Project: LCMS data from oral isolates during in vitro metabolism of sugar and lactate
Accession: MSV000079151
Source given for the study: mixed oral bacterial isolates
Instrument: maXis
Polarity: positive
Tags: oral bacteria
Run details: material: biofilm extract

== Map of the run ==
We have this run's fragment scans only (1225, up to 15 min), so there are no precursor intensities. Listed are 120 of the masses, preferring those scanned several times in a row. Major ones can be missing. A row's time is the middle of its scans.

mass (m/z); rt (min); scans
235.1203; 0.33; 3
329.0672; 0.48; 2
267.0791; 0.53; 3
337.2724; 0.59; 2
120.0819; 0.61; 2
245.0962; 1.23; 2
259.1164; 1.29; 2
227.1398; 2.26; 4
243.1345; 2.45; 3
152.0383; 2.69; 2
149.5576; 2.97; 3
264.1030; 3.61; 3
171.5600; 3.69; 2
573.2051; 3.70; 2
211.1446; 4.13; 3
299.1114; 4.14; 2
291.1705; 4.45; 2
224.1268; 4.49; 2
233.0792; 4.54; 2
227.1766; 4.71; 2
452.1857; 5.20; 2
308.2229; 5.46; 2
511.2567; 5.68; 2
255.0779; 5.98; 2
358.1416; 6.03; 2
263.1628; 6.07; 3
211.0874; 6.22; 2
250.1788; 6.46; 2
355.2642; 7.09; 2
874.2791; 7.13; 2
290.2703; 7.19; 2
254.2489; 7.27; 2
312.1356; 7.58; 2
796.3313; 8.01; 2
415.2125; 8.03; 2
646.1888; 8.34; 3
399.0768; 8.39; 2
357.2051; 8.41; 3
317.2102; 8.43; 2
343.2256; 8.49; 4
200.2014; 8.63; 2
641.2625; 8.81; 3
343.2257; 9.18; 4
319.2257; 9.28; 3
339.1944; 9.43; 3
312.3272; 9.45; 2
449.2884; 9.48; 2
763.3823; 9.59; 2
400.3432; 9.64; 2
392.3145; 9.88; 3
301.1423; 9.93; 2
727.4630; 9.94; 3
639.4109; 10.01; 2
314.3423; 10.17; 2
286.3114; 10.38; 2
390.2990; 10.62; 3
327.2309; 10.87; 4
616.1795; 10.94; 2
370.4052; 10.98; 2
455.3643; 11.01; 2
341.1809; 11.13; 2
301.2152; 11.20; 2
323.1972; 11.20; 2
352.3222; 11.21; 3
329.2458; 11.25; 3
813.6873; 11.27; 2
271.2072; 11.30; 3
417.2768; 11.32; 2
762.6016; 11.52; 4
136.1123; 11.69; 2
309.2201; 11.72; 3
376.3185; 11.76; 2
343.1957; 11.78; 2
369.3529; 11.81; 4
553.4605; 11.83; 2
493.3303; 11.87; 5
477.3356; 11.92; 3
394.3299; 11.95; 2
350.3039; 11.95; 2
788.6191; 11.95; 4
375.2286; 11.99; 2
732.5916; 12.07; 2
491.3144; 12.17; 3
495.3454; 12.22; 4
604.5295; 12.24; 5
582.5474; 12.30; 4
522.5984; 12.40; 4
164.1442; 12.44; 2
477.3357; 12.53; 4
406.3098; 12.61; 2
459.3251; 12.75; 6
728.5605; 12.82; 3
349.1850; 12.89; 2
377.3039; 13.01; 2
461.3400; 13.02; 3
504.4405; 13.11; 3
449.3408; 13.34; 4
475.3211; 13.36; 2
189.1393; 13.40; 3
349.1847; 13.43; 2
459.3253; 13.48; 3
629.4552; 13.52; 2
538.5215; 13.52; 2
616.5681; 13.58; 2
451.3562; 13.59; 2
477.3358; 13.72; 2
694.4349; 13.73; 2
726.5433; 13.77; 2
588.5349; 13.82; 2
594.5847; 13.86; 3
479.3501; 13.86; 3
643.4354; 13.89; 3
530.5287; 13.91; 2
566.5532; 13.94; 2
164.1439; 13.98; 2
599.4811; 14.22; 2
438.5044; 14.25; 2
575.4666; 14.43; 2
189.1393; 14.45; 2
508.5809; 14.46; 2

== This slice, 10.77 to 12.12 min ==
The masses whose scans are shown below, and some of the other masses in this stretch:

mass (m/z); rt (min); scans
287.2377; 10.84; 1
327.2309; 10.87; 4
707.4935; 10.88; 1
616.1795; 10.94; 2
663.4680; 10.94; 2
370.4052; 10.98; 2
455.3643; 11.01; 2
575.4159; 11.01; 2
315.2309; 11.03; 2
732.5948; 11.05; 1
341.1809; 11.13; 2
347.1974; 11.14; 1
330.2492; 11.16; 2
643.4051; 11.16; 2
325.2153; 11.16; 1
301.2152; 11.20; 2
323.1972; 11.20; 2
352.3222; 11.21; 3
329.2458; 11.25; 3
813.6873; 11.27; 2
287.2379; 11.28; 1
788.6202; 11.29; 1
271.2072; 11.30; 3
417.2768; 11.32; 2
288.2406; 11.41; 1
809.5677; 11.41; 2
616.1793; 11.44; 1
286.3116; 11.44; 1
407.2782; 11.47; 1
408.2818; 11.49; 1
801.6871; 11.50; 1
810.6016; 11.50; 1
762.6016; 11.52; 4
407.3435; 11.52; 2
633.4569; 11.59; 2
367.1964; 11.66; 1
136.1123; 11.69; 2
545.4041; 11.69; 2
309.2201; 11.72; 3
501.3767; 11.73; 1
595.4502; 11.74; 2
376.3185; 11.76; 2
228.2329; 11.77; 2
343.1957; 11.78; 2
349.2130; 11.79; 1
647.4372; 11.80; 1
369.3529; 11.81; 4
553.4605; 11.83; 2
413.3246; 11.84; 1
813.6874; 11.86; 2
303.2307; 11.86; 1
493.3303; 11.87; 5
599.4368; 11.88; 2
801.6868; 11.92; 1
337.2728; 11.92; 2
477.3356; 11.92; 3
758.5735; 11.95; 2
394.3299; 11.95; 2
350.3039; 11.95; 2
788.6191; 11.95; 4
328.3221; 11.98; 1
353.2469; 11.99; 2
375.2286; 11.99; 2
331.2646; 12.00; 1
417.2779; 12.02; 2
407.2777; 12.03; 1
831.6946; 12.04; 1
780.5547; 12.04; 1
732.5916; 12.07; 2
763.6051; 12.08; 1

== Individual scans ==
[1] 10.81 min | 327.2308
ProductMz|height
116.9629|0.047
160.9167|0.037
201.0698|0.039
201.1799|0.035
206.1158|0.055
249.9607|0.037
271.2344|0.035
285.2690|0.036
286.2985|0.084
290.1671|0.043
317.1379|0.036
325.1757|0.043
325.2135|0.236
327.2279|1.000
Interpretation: Ion formula probably C20H32NaO2+. This ion alone may not settle the call.

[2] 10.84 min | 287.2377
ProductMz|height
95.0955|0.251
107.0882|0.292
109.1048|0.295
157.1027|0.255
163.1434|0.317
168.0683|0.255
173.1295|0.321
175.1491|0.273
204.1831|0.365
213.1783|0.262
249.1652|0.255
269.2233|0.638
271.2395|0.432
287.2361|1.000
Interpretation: Mass differences fit H2O to 269.2233. Ion formula probably C20H31O+. Much of the strong signal is not assigned to this ion.

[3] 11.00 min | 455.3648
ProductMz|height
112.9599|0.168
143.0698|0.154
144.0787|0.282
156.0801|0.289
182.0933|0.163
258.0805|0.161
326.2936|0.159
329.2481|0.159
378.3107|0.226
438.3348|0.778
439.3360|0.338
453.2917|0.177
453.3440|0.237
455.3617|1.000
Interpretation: Mass differences fit NH3 to 438.3348. Assigned product ions: 438.3348 C29H44NO2+, 156.0801 C11H10N+, 144.0787 C10H10N+. Ion formula probably C29H47N2O2+.

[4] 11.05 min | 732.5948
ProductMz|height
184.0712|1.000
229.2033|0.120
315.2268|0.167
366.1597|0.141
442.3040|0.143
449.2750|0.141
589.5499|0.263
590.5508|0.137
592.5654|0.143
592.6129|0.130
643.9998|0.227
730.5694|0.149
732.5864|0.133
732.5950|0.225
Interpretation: Precursor ion composition C41H83NO7P+; no structure assigned.

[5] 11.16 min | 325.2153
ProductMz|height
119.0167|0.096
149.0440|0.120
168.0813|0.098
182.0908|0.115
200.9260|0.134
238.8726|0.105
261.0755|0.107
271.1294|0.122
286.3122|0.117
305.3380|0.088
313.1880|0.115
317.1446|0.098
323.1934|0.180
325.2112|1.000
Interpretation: Ion formula C20H30NaO2+; adduct and structure open. This ion alone may not settle the call. Much of the strong signal is not assigned to this ion.

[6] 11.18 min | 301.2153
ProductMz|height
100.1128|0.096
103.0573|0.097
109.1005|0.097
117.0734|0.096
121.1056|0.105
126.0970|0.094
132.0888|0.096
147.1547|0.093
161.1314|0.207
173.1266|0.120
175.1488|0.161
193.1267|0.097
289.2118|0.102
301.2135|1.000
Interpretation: Ion formula C18H30NaO2+; adduct and structure open. This ion alone may not settle the call.

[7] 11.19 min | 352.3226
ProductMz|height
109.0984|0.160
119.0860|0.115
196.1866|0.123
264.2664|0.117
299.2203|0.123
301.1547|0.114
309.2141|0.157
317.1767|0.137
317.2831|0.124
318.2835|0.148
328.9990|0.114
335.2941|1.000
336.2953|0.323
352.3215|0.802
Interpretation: Mass differences fit NH3 to 335.2941, H2O + NH3 to 317.2831. Ion formula probably C22H42NO2+.

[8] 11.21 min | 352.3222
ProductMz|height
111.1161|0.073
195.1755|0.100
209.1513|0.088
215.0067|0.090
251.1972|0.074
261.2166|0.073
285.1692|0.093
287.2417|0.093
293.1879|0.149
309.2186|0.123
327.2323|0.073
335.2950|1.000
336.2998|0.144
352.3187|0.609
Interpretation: Mass differences fit NH3 to 335.2950. Assigned product ions: 335.2950 C22H39O2+, 251.1972 C16H27O2+, 209.1513 C13H21O2+, 195.1755 C13H23O+, 111.1161 C8H15+. Ion formula probably C22H42NO2+.

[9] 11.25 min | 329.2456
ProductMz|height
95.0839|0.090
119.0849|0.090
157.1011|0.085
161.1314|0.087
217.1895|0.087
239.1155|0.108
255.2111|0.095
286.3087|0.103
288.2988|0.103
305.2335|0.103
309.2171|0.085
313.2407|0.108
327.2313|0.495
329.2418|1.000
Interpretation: Assigned ions: 255.2111 C19H27+, 119.0849 C9H11+. Ion formula probably C20H34NaO2+.

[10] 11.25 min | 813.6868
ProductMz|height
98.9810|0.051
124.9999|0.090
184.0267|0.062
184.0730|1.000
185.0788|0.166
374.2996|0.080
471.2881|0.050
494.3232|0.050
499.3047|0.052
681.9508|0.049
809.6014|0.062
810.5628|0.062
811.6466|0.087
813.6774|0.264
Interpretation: Fragments: 184.0730 C5H15NO4P+, 124.9999 C2H6O4P+. Level 3: SM 42:2;O2 | C47H93N2O6P | [M+H]+. Only the total of carbons and double bonds is known.

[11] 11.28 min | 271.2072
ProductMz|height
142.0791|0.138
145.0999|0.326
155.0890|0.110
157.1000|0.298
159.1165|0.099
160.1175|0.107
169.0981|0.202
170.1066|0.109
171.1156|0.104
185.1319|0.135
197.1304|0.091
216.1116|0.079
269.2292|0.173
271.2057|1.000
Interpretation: Assigned ions: 185.1319 C14H17+, 171.1156 C13H15+, 157.1000 C12H13+, 145.0999 C11H13+. Ion formula probably C19H27O+.

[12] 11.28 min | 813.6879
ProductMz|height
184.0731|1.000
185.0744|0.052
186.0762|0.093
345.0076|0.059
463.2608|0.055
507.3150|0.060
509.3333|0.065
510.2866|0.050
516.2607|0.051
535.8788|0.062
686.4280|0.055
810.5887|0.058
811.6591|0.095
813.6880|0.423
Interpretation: sphingomyelin; SM 42:2;O2; C47H93N2O6P; [M+H]+. Only the total of carbons and double bonds is known.

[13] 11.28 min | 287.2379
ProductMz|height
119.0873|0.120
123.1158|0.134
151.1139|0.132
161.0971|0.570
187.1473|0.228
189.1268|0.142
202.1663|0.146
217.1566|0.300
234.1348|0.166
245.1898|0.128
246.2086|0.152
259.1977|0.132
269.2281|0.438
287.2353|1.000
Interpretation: Ion formula C20H31O+; adduct and structure open.

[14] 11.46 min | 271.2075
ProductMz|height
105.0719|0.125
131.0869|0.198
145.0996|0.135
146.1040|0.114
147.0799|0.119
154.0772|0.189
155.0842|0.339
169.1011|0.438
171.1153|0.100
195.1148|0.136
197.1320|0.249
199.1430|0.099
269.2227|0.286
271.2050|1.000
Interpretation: Assigned product ions: 197.1320 C15H17+, 169.1011 C13H13+, 155.0842 C12H11+, 131.0869 C10H11+. Ion formula probably C19H27O+.

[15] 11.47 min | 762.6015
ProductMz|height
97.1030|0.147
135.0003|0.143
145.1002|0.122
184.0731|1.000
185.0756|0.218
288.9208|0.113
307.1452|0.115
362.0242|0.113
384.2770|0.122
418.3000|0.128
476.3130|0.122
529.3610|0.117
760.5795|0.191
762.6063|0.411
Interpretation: Peaks explained: 476.3130 C24H47NO6P+, 145.1002 C11H13+. Fragments are those of a phosphatidylcholine. Mass fits PC 34:0, C42H84NO8P, as [M+H]+.

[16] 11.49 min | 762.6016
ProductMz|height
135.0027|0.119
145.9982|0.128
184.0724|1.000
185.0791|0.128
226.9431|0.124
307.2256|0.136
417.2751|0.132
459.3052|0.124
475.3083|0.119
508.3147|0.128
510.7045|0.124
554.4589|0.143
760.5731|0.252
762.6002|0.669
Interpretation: phosphatidylcholine; PC 34:0; C42H84NO8P; [M+H]+.

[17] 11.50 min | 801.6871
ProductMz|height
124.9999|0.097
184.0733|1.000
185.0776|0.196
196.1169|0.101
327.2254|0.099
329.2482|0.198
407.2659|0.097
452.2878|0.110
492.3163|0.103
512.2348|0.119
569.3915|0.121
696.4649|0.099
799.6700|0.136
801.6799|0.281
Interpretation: Lipid: SM 41:1;O2 (C46H93N2O6P, [M+H]+).

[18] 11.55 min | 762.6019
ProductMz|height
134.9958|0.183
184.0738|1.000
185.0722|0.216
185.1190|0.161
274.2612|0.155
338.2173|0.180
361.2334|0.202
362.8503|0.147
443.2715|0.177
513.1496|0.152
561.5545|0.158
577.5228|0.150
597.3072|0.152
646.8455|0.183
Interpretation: Lipid: PC 34:0 (C42H84NO8P, [M+H]+).

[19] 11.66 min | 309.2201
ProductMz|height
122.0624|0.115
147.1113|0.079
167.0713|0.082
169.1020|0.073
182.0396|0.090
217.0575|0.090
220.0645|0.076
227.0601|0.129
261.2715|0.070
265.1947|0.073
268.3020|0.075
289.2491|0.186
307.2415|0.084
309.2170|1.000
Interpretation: Ion formula C20H30NaO+; adduct and structure open. This ion alone may not settle the call.

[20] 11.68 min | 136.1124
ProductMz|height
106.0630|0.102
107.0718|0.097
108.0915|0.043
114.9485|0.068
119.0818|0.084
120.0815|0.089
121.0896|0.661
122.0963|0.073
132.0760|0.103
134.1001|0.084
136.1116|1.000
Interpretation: Ion formula C9H14N+; adduct and structure open.

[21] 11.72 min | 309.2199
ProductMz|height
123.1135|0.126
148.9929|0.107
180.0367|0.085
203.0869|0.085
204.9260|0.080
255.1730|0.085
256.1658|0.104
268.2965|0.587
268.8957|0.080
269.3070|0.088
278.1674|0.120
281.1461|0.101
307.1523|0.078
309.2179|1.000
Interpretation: Ion formula probably C20H30NaO+. This ion alone may not settle the call.

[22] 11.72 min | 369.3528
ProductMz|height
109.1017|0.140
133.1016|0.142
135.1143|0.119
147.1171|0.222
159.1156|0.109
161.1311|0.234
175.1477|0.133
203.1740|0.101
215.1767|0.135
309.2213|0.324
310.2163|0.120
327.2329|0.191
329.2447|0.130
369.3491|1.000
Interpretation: Assigned ions: 161.1311 C12H17+, 147.1171 C11H15+. Ion formula probably C27H45+.

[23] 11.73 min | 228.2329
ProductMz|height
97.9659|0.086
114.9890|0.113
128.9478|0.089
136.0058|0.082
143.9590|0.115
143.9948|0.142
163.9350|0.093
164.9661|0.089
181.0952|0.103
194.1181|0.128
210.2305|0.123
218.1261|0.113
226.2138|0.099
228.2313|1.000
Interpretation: Ion formula probably C14H30NO+. This scan alone may not settle the call.

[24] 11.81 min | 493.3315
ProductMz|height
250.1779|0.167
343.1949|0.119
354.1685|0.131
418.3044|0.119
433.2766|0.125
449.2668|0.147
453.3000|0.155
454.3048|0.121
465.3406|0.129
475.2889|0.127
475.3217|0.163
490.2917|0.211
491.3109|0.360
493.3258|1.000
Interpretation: Mass differences fit H2O to 475.3217. No confident formula. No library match.

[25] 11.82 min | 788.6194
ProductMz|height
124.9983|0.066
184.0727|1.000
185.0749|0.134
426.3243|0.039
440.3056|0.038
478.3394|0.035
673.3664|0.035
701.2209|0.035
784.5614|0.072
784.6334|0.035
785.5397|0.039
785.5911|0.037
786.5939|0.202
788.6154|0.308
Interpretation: Lipid: PC 36:1 (C44H86NO8P, [M+H]+).

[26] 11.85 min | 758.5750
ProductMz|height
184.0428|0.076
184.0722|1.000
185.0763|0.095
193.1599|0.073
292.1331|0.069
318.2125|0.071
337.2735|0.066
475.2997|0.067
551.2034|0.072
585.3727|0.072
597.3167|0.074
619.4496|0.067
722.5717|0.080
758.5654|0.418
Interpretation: Fragments are those of a phosphatidylcholine. Mass fits PC 34:2, C42H80NO8P, as [M+H]+. Only the total of carbons and double bonds is known.

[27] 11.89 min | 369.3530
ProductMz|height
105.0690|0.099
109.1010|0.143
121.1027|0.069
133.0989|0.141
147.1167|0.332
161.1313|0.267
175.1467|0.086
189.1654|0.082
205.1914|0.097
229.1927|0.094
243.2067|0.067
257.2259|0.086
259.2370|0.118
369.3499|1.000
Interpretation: Ion formula C27H45+; adduct and structure open. Likely class: Steroids and steroid derivatives.

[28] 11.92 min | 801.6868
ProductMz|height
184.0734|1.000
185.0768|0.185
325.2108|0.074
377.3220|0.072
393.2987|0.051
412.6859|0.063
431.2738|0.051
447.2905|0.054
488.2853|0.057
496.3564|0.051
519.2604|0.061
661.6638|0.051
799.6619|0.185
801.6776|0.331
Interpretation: [M+H]+ of SM 41:1;O2, C46H93N2O6P (rule-based lipid annotation).

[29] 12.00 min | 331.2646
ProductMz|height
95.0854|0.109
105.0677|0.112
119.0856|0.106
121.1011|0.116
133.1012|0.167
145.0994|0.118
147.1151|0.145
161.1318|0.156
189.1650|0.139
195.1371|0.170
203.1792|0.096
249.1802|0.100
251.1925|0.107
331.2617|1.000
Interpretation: Fragments: 195.1371 C12H19O2+, 189.1650 C14H21+, 161.1318 C12H17+, 147.1151 C11H15+, 145.0994 C11H13+, 133.1012 C10H13+. Ion formula C22H35O2+; adduct and structure open.

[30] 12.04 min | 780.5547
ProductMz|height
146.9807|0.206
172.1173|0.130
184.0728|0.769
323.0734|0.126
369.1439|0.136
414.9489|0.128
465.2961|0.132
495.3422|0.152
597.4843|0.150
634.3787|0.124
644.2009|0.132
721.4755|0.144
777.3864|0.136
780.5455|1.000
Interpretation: Ion formula C42H80NNaO8P+; adduct and structure open. Likely class: Glycerophospholipids. This ion alone may not settle the call.

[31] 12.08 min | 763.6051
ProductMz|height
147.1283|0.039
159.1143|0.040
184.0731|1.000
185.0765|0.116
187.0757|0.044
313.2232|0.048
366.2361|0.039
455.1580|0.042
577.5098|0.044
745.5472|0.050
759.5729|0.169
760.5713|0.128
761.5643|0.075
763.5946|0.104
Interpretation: Peaks explained: 187.0757 C12H11O2+, 159.1143 C7H15N2O2+. C41H84N2O8P+; most likely C41H80NO8P as [M+NH4]+. No structure assigned.

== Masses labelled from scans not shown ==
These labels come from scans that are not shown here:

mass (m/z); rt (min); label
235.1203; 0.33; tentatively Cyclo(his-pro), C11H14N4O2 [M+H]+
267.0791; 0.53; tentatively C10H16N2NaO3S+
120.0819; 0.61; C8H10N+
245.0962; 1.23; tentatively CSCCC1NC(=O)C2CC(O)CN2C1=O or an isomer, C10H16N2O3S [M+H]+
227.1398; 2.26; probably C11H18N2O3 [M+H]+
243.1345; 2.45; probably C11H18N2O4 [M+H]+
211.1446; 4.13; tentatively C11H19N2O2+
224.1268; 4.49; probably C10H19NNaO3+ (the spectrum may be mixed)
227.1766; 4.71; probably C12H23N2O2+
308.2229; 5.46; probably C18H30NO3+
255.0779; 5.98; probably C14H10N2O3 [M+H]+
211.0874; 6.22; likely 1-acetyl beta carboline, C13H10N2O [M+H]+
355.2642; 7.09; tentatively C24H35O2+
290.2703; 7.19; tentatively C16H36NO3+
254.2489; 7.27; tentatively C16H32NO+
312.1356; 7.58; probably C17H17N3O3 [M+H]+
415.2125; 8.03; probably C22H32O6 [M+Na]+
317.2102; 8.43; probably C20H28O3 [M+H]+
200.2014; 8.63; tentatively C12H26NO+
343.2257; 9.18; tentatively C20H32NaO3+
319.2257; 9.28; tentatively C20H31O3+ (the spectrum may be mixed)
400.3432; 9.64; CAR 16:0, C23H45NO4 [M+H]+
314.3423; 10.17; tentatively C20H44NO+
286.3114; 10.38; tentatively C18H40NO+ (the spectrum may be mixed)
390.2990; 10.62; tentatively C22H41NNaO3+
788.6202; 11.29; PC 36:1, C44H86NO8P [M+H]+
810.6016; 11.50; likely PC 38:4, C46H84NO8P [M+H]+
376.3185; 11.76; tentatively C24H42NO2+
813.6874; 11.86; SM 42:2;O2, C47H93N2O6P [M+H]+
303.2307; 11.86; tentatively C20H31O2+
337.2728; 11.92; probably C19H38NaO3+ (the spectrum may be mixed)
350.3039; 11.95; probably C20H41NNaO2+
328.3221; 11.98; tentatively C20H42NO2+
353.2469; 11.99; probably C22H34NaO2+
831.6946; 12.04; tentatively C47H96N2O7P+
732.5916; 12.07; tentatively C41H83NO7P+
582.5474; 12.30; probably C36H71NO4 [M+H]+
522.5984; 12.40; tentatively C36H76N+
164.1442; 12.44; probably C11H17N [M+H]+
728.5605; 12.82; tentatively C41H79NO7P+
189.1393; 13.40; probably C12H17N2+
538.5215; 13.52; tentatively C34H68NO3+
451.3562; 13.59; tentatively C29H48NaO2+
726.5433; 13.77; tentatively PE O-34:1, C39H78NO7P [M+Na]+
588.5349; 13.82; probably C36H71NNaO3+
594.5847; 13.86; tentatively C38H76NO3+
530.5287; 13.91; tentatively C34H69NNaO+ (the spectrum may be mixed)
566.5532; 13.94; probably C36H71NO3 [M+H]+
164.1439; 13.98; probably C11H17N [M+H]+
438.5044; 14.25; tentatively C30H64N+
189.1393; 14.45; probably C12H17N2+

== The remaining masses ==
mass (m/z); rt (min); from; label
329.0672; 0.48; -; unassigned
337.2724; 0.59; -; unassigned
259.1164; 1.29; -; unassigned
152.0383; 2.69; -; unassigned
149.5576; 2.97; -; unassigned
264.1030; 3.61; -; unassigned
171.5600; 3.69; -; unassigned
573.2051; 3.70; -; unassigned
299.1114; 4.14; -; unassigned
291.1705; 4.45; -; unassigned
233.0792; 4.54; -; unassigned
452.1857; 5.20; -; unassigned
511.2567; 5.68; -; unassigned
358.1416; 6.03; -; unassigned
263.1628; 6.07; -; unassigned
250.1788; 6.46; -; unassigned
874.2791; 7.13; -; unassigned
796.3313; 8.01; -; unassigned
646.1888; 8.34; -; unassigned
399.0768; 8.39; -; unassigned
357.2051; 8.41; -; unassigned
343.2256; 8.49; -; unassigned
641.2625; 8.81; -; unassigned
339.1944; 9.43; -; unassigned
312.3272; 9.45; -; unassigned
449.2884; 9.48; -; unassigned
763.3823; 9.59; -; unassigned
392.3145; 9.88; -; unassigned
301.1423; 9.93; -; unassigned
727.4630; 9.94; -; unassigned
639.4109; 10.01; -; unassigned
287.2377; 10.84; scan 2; tentatively C20H31O+ (the spectrum may be mixed)
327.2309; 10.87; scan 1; tentatively C20H32NaO2+
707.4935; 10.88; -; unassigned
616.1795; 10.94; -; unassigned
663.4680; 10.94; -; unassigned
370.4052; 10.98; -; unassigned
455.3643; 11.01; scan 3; tentatively C29H47N2O2+
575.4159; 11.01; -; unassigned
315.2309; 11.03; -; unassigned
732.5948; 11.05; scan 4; C41H83NO7P+
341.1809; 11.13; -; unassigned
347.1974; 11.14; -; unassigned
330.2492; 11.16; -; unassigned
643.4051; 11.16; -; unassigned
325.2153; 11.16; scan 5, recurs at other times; probably C20H30NaO2+ (the spectrum may be mixed) (perhaps background, or a peak's tail)
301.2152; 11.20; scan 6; probably C18H30NaO2+
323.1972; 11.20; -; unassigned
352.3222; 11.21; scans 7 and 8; tentatively C22H42NO2+
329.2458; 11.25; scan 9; tentatively C20H34NaO2+
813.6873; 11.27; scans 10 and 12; SM 42:2;O2, C47H93N2O6P [M+H]+
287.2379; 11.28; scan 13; C20H31O+
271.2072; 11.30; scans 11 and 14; tentatively C19H27O+
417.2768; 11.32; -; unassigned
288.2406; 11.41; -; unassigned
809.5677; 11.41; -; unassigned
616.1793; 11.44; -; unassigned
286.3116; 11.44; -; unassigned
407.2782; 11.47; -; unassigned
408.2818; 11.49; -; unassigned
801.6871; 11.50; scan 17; SM 41:1;O2, C46H93N2O6P [M+H]+
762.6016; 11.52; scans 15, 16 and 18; PC 34:0, C42H84NO8P [M+H]+
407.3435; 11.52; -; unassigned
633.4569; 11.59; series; probably a PEG-type polymer or detergent, in a series 44.026 Da apart in neutral mass
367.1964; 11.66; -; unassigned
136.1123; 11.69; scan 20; C9H14N+
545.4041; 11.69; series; probably a PEG-type polymer or detergent, in a series 44.026 Da apart in neutral mass
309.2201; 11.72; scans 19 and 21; probably C20H30NaO+
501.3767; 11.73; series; probably a PEG-type polymer or detergent, in a series 44.026 Da apart in neutral mass
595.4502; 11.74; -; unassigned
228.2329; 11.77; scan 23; tentatively C14H30NO+
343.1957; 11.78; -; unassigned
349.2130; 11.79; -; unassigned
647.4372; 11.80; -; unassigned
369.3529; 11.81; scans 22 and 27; tentatively C27H45+
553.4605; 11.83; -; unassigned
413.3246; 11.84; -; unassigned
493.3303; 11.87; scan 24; unassigned
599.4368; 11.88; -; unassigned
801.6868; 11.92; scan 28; SM 41:1;O2, C46H93N2O6P [M+H]+
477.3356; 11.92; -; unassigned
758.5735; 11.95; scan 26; PC 34:2, C42H80NO8P [M+H]+
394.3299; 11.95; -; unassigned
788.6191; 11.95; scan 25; PC 36:1, C44H86NO8P [M+H]+
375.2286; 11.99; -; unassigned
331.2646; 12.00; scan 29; C22H35O2+
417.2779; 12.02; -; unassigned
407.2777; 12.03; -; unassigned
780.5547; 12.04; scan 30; probably C42H80NNaO8P+
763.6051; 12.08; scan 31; probably C41H80NO8P [M+NH4]+
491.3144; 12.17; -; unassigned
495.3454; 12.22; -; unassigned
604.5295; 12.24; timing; probably [M+Na]+ of the molecule that gives 582.5474 (C36H71NO4)
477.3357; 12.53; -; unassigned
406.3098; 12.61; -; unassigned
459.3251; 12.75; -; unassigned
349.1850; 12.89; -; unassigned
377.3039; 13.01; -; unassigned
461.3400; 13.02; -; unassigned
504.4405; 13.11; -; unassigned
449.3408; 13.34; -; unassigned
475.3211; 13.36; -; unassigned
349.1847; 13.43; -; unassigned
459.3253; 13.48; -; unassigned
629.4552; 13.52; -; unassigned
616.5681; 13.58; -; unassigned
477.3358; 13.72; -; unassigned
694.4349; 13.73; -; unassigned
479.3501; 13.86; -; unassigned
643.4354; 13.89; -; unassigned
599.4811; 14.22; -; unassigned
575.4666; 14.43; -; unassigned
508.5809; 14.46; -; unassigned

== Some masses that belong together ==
- At 12.30 min, 2 masses probably come from one molecule, C36H71NO4: 582.5474 [M+H]+ and 604.5295 [M+Na]+.